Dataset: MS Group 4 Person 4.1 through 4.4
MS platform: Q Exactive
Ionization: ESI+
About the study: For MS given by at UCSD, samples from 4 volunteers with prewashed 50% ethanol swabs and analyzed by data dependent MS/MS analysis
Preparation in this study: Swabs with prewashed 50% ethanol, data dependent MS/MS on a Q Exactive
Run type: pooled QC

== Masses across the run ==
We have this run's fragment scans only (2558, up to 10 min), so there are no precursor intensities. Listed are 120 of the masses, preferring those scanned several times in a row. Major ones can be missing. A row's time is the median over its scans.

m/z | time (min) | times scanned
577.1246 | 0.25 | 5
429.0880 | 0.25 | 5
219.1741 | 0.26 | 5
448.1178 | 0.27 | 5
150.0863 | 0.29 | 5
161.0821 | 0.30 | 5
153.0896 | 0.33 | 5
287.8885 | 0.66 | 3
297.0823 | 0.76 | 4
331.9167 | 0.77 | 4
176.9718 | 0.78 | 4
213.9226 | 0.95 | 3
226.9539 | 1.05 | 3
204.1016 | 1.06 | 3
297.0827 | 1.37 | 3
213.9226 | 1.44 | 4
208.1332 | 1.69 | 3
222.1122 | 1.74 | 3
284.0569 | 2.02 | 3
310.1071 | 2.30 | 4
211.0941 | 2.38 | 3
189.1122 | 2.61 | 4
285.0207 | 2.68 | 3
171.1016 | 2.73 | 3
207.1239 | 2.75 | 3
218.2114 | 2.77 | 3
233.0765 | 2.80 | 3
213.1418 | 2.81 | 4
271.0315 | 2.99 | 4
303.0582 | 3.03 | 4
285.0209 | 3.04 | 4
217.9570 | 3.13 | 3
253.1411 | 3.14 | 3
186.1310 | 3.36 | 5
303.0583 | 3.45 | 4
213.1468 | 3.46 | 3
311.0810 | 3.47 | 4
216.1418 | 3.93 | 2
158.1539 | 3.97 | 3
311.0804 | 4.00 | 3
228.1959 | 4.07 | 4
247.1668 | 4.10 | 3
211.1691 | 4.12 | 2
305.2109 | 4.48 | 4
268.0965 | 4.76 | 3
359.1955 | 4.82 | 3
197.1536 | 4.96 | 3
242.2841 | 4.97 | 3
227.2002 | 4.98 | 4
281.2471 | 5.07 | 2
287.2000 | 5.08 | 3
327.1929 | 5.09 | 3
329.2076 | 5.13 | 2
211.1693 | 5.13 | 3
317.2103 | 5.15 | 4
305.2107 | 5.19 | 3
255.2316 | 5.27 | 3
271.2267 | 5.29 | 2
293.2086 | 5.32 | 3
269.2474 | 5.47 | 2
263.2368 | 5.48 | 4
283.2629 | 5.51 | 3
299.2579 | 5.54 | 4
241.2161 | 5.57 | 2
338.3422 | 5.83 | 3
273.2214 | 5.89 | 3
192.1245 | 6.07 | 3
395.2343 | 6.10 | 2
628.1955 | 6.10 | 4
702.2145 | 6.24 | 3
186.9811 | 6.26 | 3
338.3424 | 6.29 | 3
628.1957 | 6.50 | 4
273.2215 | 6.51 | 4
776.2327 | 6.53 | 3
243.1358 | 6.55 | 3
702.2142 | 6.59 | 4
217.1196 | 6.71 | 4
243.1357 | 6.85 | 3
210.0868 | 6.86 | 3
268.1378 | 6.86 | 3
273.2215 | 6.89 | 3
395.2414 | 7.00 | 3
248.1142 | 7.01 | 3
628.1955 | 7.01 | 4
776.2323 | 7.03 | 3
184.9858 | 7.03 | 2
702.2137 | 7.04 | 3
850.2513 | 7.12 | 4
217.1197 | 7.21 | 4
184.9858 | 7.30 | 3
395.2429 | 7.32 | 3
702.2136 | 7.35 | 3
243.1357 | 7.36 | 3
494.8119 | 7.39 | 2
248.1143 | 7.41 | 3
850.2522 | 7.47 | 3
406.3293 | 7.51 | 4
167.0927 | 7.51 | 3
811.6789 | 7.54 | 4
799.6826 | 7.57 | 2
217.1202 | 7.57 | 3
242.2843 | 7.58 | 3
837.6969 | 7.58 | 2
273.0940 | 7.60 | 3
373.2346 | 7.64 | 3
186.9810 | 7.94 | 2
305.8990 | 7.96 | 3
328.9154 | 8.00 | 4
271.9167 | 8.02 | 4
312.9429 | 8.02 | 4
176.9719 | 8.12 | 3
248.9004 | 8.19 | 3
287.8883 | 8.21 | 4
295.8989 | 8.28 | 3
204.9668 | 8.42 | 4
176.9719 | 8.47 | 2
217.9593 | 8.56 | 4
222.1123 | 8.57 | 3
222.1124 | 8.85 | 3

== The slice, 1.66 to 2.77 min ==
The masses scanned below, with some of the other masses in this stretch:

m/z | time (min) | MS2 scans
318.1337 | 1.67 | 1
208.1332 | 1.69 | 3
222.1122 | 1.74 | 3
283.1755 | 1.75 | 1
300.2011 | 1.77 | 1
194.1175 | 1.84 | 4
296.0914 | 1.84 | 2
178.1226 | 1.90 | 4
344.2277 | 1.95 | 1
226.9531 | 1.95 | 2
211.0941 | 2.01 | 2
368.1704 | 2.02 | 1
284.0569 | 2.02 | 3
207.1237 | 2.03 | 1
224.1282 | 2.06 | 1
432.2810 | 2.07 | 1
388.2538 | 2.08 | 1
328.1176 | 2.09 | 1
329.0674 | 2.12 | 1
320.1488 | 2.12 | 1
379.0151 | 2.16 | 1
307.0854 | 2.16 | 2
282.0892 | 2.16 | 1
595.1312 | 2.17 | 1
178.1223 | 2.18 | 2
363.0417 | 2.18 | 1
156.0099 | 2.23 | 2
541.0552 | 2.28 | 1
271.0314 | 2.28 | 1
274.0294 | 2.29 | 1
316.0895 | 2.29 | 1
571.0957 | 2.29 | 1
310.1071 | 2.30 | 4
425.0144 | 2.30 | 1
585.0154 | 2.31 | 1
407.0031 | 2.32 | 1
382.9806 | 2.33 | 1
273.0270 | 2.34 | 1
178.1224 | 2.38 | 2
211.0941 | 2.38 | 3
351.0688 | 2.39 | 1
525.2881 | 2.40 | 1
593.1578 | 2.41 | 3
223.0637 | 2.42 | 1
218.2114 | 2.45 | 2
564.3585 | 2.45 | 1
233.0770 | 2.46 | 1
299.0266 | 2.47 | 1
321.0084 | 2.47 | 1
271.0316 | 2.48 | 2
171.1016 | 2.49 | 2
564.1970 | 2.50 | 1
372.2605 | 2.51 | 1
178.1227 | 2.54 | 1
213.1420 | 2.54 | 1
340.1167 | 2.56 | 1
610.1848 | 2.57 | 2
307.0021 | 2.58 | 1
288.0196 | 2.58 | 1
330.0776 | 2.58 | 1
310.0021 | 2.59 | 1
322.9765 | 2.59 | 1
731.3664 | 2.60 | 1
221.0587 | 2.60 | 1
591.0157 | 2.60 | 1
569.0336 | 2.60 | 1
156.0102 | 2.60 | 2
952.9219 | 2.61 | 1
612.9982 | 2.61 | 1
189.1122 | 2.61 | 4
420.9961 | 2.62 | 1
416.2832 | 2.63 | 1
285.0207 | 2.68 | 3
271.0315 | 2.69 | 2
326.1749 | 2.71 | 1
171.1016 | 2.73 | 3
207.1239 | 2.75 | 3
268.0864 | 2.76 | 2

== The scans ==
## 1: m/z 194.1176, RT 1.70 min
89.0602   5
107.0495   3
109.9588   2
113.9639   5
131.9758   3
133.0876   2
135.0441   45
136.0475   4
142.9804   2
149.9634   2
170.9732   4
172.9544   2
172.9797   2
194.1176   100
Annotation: The ion is C11H16NO2+.
Assigned peaks: 107.0495: C7H7O+ | 135.0441: C8H7O2+ | 194.1176: C11H16NO2+ precursor

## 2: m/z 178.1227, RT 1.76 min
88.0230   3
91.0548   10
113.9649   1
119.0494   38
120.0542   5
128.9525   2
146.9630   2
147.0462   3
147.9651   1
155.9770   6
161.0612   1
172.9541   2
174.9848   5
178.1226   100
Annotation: The ion is C11H16NO+.
Assigned peaks: 91.0548: C7H7+ | 119.0494: C8H7O+ | 178.1226: C11H16NO+ precursor

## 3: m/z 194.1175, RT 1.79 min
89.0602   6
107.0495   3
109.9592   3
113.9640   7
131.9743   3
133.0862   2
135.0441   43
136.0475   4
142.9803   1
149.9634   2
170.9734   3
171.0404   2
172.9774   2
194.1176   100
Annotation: The ion is C11H16NO2+.
Assigned peaks: 107.0495: C7H7O+ | 135.0441: C8H7O2+ | 194.1176: C11H16NO2+ precursor

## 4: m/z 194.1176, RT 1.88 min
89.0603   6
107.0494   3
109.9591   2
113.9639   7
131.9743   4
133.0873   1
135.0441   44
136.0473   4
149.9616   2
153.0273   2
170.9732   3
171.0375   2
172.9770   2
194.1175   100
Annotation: The ion is C11H16NO2+.
Assigned peaks: 107.0494: C7H7O+ | 135.0441: C8H7O2+ | 194.1175: C11H16NO2+ precursor

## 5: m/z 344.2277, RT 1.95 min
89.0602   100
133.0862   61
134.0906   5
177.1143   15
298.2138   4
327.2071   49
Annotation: Best structure, with high confidence: heptaethylene glycol, OCCOCCOCCOCCOCCOCCOCCO (C14H30O8, [M+NH4]+). Class: Organooxygen compounds.
Assigned peaks: 89.0602: C4H9O2+ | 133.0862: C6H13O3+ | 177.1143: C11H15NO+•
Possible structures for C14H30O8 [M+NH4]+ (probability): heptaethylene glycol, OCCOCCOCCOCCOCCOCCOCCO, p=0.96 | other, p=0.04

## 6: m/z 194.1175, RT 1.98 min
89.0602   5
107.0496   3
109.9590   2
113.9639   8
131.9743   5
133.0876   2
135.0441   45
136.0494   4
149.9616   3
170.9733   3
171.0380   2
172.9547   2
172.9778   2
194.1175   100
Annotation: The ion is C11H16NO2+.
Assigned peaks: 107.0496: C7H7O+ | 135.0441: C8H7O2+ | 194.1175: C11H16NO2+ precursor

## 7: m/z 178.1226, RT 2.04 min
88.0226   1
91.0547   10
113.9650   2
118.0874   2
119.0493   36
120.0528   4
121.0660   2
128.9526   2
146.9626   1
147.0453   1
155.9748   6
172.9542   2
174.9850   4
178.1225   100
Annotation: The ion is C11H16NO+.
Assigned peaks: 91.0547: C7H7+ | 119.0493: C8H7O+ | 121.0660: C8H9O+ | 178.1225: C11H16NO+ precursor

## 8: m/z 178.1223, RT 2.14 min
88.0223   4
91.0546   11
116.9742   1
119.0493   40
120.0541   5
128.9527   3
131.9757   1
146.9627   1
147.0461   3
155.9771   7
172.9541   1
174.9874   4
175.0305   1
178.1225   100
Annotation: The ion is C11H16NO+.
Assigned peaks: 91.0546: C7H7+ | 119.0493: C8H7O+ | 178.1225: C11H16NO+ precursor

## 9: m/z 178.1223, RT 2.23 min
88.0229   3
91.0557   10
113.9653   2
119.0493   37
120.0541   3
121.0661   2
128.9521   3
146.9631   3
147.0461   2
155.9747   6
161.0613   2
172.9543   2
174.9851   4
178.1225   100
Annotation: The ion is C11H16NO+.
Assigned peaks: 119.0493: C8H7O+ | 178.1225: C11H16NO+ precursor

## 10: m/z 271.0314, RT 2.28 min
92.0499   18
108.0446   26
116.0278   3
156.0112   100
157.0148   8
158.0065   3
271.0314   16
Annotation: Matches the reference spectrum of sulfamethizole. Formula C9H10N4O2S2, ion [M+H]+, structure Cc1nnc(NS(=O)(=O)c2ccc(N)cc2)s1.
Assigned peaks: 92.0499: C6H6N+ | 108.0446: C6H6NO+ | 116.0278: C3H6N3S+ | 156.0112: C6H6NO2S+ | 271.0314: C9H11N4O2S2+ precursor

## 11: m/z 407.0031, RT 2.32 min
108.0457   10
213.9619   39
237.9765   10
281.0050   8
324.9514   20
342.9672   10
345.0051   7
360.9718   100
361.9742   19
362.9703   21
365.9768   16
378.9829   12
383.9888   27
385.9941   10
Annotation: Reads as inorganic or metal-containing ion.

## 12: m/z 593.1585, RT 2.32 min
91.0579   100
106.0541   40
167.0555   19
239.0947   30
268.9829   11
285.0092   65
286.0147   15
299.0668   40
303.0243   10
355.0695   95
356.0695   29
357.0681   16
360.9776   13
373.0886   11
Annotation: Reads as siloxane background ion.

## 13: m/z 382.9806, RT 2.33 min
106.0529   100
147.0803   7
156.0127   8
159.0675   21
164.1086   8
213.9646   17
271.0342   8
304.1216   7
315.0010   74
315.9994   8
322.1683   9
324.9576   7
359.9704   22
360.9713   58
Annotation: Reads as metal adduct ion.

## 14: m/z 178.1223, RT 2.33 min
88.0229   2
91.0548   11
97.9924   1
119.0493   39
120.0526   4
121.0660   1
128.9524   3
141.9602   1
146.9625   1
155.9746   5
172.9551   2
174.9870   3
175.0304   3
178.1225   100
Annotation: The ion is C11H16NO+.
Assigned peaks: 91.0548: C7H7+ | 119.0493: C8H7O+ | 178.1225: C11H16NO+ precursor

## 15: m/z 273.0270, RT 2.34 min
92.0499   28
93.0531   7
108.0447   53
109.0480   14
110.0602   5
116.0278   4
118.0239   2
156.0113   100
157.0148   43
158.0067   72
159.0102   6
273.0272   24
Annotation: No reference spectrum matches. Formula: undetermined. Low-mass fragments fit 110.0602 C6H8NO+, 108.0447 C6H6NO+, 92.0499 C6H6N+.

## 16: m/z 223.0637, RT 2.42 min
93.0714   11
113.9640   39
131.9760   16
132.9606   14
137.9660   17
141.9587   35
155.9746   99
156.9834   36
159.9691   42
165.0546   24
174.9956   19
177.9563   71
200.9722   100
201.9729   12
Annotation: Reads as inorganic or metal-containing ion.

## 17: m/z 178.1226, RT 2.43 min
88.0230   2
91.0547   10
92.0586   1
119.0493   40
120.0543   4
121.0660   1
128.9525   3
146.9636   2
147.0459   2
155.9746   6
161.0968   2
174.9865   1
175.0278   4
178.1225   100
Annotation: The ion is C11H16NO+.
Assigned peaks: 91.0547: C7H7+ | 119.0493: C8H7O+ | 161.0968: C11H13O+ | 178.1225: C11H16NO+ precursor

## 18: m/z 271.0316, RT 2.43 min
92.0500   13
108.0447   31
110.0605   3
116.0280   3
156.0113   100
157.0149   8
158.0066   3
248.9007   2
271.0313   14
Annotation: sulfamethizole, C9H10N4O2S2, [M+H]+, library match (level 2). SMILES Cc1nnc(NS(=O)(=O)c2ccc(N)cc2)s1. Compound class: Benzenoids > Benzene and substituted derivatives.
Assigned peaks: 92.0500: C6H6N+ | 108.0447: C6H6NO+ | 116.0280: C3H6N3S+ | 156.0113: C6H6NO2S+ | 271.0313: C9H11N4O2S2+ precursor

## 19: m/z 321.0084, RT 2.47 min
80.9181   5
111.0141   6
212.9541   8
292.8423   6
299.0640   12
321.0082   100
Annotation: The ion is C10H10N4NaO3S2+. This ion alone may not settle the call.

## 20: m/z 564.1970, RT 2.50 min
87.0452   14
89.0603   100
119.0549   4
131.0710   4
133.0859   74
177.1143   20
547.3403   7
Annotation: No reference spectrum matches. Formula: undetermined. Low-mass fragments fit 133.0859 C6H13O3+, 89.0603 C4H9O2+.

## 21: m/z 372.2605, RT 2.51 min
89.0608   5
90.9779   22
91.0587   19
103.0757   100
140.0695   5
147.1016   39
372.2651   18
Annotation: Likely COCCOCCOCCOCCOCCOCCOCCOC (C16H34O8, [M+NH4]+). Class: Organooxygen compounds.
Assigned peaks: 89.0608: C4H9O2+ | 103.0757: C5H11O2+ | 147.1016: C7H15O3+
Possible structures for C16H34O8 [M+NH4]+ (probability): COCCOCCOCCOCCOCCOCCOCCOC, p=0.77 | other, p=0.23

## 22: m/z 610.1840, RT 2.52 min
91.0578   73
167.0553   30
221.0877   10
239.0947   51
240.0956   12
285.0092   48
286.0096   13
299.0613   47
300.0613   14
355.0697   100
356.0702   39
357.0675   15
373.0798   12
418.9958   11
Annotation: Reads as siloxane background ion.

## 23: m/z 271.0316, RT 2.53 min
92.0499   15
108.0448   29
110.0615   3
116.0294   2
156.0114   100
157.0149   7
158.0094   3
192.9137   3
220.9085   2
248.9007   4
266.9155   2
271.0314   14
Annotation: Putatively sulfamethizole (C9H10N4O2S2, [M+H]+): O=S(=O)(Nc1nnc(C)s1)c1ccc(N)cc1.
Assigned peaks: 92.0499: C6H6N+ | 108.0448: C6H6NO+ | 156.0114: C6H6NO2S+ | 158.0094: C6H8NS2+ | 271.0314: C9H11N4O2S2+ precursor

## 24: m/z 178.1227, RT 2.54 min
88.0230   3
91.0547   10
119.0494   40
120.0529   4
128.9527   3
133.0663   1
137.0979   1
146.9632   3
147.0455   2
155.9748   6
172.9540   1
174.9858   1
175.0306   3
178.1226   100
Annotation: The ion is C11H16NO+.
Assigned peaks: 91.0547: C7H7+ | 119.0494: C8H7O+ | 178.1226: C11H16NO+ precursor

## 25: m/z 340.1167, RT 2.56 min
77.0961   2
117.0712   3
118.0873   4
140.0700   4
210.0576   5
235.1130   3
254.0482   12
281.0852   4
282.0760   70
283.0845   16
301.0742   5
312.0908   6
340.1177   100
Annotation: Tentative composition C19H18NO5+.
Assigned peaks: 140.0700: C7H10NO2+ | 235.1130: C17H15O+ | 282.0760: C16H12NO4+ | 283.0845: C16H13NO4+• | 340.1177: C19H18NO5+ precursor

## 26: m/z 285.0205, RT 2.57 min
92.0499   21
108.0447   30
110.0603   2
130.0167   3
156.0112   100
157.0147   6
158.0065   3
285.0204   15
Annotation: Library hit: Sulfachloropyridazine; C10H9ClN4O2S; [M+H]+; Nc1ccc(S(=O)(=O)Nc2ccc(Cl)nn2)cc1. Alternative with the same formula: Sulfaclozine (Nc1ccc(S(=O)(=O)Nc2cncc(Cl)n2)cc1).
Assigned peaks: 92.0499: C6H6N+ | 108.0447: C6H6NO+ | 110.0603: C6H8NO+ | 130.0167: C4H5ClN3+ | 156.0112: C6H6NO2S+ | 285.0204: C10H10ClN4O2S+ precursor

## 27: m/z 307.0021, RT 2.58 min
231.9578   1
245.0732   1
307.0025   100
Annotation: The ion is C10H9ClN4NaO2S+. This ion alone may not settle the call.

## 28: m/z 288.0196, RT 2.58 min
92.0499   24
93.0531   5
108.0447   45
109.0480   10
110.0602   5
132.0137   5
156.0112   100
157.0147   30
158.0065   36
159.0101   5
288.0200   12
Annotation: [M+H]+ of C10H10ClN3O3S; best candidate, uncertain: Cc1onc(NS(=O)(=O)c2ccc(N)cc2)c1Cl.
Assigned peaks: 92.0499: C6H6N+ | 108.0447: C6H6NO+ | 110.0602: C6H8NO+ | 156.0112: C6H6NO2S+ | 288.0200: C10H11ClN3O3S+ precursor
Possible structures for C10H10ClN3O3S [M+H]+ (probability): Cc1onc(NS(=O)(=O)c2ccc(N)cc2)c1Cl, p=0.67 | other, p=0.33

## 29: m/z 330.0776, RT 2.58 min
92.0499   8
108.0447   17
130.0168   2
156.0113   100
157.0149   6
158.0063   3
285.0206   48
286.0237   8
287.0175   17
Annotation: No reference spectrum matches. Formula: undetermined. Precursor loses C2H7N to 285.0206. Low-mass fragments fit 108.0447 C6H6NO+, 92.0499 C6H6N+.

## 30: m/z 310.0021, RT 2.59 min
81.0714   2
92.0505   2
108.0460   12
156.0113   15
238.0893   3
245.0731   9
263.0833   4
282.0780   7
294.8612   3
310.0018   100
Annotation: Appears at about the same time as scan 28, and the two masses fit one molecule, C10H10ClN3O3S, as [M+H]+ there and [M+Na]+ here. The ion is then C10H10ClN3NaO3S+.

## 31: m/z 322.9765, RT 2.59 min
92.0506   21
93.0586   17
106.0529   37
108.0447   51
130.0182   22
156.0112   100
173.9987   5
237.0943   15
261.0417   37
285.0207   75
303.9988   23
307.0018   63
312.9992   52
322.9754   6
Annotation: The ion is C10H9ClKN4O2S+. This ion alone may not settle the call. Much of the strong signal is not assigned to this ion.

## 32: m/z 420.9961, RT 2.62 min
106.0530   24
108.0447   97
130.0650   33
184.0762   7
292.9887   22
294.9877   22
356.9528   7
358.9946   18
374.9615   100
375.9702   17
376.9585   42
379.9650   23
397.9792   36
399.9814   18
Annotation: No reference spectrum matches. Formula: undetermined. Low-mass fragments fit 130.0650 C9H8N+, 108.0447 C6H6NO+.

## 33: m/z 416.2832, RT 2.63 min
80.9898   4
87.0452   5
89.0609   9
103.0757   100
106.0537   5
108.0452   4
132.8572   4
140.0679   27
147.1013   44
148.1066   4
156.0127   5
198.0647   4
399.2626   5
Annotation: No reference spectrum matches. Candidate ion formulas, none certain: C22H42NO4S+ 0.27. Low-mass fragments fit 103.0757 C5H11O2+.

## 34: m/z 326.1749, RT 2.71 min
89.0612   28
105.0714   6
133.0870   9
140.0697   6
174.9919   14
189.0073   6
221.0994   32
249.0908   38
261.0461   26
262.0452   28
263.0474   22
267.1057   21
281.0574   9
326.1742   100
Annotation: Tentative composition C20H24NO3+. Much of the strong signal is not assigned to this ion.

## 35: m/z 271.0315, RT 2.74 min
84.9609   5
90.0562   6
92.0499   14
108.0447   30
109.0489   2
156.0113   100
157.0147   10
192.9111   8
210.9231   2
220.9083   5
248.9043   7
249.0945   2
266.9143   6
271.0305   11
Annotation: Best structure, with high confidence: sulfamethizole, Cc1nnc(NS(=O)(=O)c2ccc(N)cc2)s1 (C9H10N4O2S2, [M+H]+). Class: Benzene and substituted derivatives.
Assigned peaks: 92.0499: C6H6N+ | 108.0447: C6H6NO+ | 156.0113: C6H6NO2S+ | 271.0305: C9H11N4O2S2+ precursor
Possible structures for C9H10N4O2S2 [M+H]+ (probability): sulfamethizole, Cc1nnc(NS(=O)(=O)c2ccc(N)cc2)s1, p=0.91 | other, p=0.09

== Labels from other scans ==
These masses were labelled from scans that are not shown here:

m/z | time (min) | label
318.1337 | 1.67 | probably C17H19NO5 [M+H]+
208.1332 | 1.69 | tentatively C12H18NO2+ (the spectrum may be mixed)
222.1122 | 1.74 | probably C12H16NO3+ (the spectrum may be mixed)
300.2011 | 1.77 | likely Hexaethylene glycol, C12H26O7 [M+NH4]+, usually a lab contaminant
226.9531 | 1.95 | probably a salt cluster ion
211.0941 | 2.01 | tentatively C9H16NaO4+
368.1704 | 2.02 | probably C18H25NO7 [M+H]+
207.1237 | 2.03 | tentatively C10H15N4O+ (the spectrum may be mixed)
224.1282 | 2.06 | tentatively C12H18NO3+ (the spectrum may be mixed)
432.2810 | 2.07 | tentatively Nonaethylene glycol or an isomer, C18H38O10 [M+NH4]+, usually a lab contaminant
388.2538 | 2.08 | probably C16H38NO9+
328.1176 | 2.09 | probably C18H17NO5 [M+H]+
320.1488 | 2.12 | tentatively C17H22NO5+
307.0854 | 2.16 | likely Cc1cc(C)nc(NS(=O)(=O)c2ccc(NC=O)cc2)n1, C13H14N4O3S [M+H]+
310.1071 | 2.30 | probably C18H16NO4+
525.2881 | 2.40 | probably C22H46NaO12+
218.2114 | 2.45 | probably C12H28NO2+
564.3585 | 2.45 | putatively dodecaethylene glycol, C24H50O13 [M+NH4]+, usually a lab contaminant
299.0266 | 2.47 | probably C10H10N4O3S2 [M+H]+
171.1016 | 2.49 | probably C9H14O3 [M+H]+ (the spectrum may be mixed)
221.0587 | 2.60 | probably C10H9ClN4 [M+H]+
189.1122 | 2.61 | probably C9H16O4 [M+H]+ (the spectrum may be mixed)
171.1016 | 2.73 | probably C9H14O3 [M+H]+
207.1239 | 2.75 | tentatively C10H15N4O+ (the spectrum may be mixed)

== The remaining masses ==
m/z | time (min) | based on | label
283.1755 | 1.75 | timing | probably [M+H]+ of the molecule that gives 300.2011 (likely Hexaethylene glycol), usually a lab contaminant
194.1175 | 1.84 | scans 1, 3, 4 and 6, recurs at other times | C11H16NO2+ (perhaps background, or a peak's tail)
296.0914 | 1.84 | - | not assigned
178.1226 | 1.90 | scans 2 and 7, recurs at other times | C11H16NO+ (perhaps background, or a peak's tail)
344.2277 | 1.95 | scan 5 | heptaethylene glycol, C14H30O8 [M+NH4]+, usually a lab contaminant
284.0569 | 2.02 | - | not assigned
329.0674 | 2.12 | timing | probably [M+Na]+ of the molecule that gives 307.0854 (likely Cc1cc(C)nc(NS(=O)(=O)c2ccc(NC=O)cc2)n1)
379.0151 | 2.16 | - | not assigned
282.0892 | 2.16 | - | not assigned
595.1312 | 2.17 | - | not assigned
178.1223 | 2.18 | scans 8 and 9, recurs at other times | C11H16NO+ (perhaps background, or a peak's tail)
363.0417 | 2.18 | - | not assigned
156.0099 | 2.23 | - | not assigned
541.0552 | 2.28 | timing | probably [2M+H]+ of the molecule that gives 271.0314 (putatively sulfamethizole), often an added standard
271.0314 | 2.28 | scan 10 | putatively sulfamethizole, C9H10N4O2S2 [M+H]+, often an added standard
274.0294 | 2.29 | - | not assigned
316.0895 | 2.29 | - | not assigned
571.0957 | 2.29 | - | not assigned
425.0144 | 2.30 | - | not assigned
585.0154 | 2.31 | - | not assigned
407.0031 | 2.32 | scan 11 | probably an inorganic or metal-containing ion
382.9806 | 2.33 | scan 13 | probably a metal adduct ion
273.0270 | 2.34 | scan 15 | not assigned
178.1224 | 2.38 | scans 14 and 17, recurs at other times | C11H16NO+ (perhaps background, or a peak's tail)
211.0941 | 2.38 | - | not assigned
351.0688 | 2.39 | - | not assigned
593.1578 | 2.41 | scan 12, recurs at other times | probably a siloxane background ion (perhaps background, or a peak's tail)
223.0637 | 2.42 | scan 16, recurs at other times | probably an inorganic or metal-containing ion (perhaps background, or a peak's tail)
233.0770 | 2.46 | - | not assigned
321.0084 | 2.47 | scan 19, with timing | probably [M+Na]+ of the molecule that gives 299.0266 (C10H10N4O3S2)
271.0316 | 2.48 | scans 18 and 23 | putatively sulfamethizole, C9H10N4O2S2 [M+H]+, often an added standard
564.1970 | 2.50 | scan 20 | not assigned
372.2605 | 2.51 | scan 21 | likely COCCOCCOCCOCCOCCOCCOCCOC, C16H34O8 [M+NH4]+, usually a lab contaminant
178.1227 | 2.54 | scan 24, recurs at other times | C11H16NO+ (perhaps background, or a peak's tail)
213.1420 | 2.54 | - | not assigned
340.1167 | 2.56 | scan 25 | tentatively C19H18NO5+
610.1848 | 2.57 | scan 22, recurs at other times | probably a siloxane background ion (perhaps background, or a peak's tail)
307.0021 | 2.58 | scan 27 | probably C10H9ClN4NaO2S+
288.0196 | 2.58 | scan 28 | tentatively Cc1onc(NS(=O)(=O)c2ccc(N)cc2)c1Cl, C10H10ClN3O3S [M+H]+, often an added standard
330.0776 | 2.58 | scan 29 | not assigned
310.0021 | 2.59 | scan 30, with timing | probably [M+Na]+ of the molecule that gives 288.0196 (tentatively Cc1onc(NS(=O)(=O)c2ccc(N)cc2)c1Cl), often an added standard
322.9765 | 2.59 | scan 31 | probably C10H9ClKN4O2S+ (the spectrum may be mixed)
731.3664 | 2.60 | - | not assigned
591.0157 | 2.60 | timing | probably [2M+Na]+ of the molecule that gives 285.0207 (putatively Sulfachloropyridazine or an isomer), often an added standard
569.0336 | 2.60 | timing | probably [2M+H]+ of the molecule that gives 285.0207 (putatively Sulfachloropyridazine or an isomer), often an added standard
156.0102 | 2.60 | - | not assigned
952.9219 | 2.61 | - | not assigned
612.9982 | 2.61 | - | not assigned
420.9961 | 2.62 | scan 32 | not assigned
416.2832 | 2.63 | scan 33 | not assigned
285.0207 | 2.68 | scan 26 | putatively Sulfachloropyridazine or an isomer, C10H9ClN4O2S [M+H]+, often an added standard
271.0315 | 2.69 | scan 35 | sulfamethizole, C9H10N4O2S2 [M+H]+, often an added standard
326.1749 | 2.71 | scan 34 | tentatively C20H24NO3+ (the spectrum may be mixed)
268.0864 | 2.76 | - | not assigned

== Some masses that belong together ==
- At 1.77 min, 2 masses probably come from one molecule, likely Hexaethylene glycol (C12H26O7), usually a lab contaminant: 300.2011 [M+NH4]+ and 283.1755 [M+H]+.
- At 2.16 min, 2 masses probably come from one molecule, likely Cc1cc(C)nc(NS(=O)(=O)c2ccc(NC=O)cc2)n1 (C13H14N4O3S): 307.0854 [M+H]+ and 329.0674 [M+Na]+.
- At 2.28 min, 2 masses probably come from one molecule, putatively sulfamethizole (C9H10N4O2S2), often an added standard: 271.0314 [M+H]+ and 541.0552 [2M+H]+.
- At 2.47 min, 2 masses probably come from one molecule, C10H10N4O3S2: 299.0266 [M+H]+ and 321.0084 [M+Na]+.
- At 2.58 min, 2 masses probably come from one molecule, tentatively Cc1onc(NS(=O)(=O)c2ccc(N)cc2)c1Cl (C10H10ClN3O3S), often an added standard: 288.0196 [M+H]+ and 310.0021 [M+Na]+.
- At 2.68 min, 3 masses probably come from one molecule, putatively Sulfachloropyridazine or an isomer (C10H9ClN4O2S), often an added standard: 285.0207 [M+H]+, 569.0336 [2M+H]+ and 591.0157 [2M+Na]+.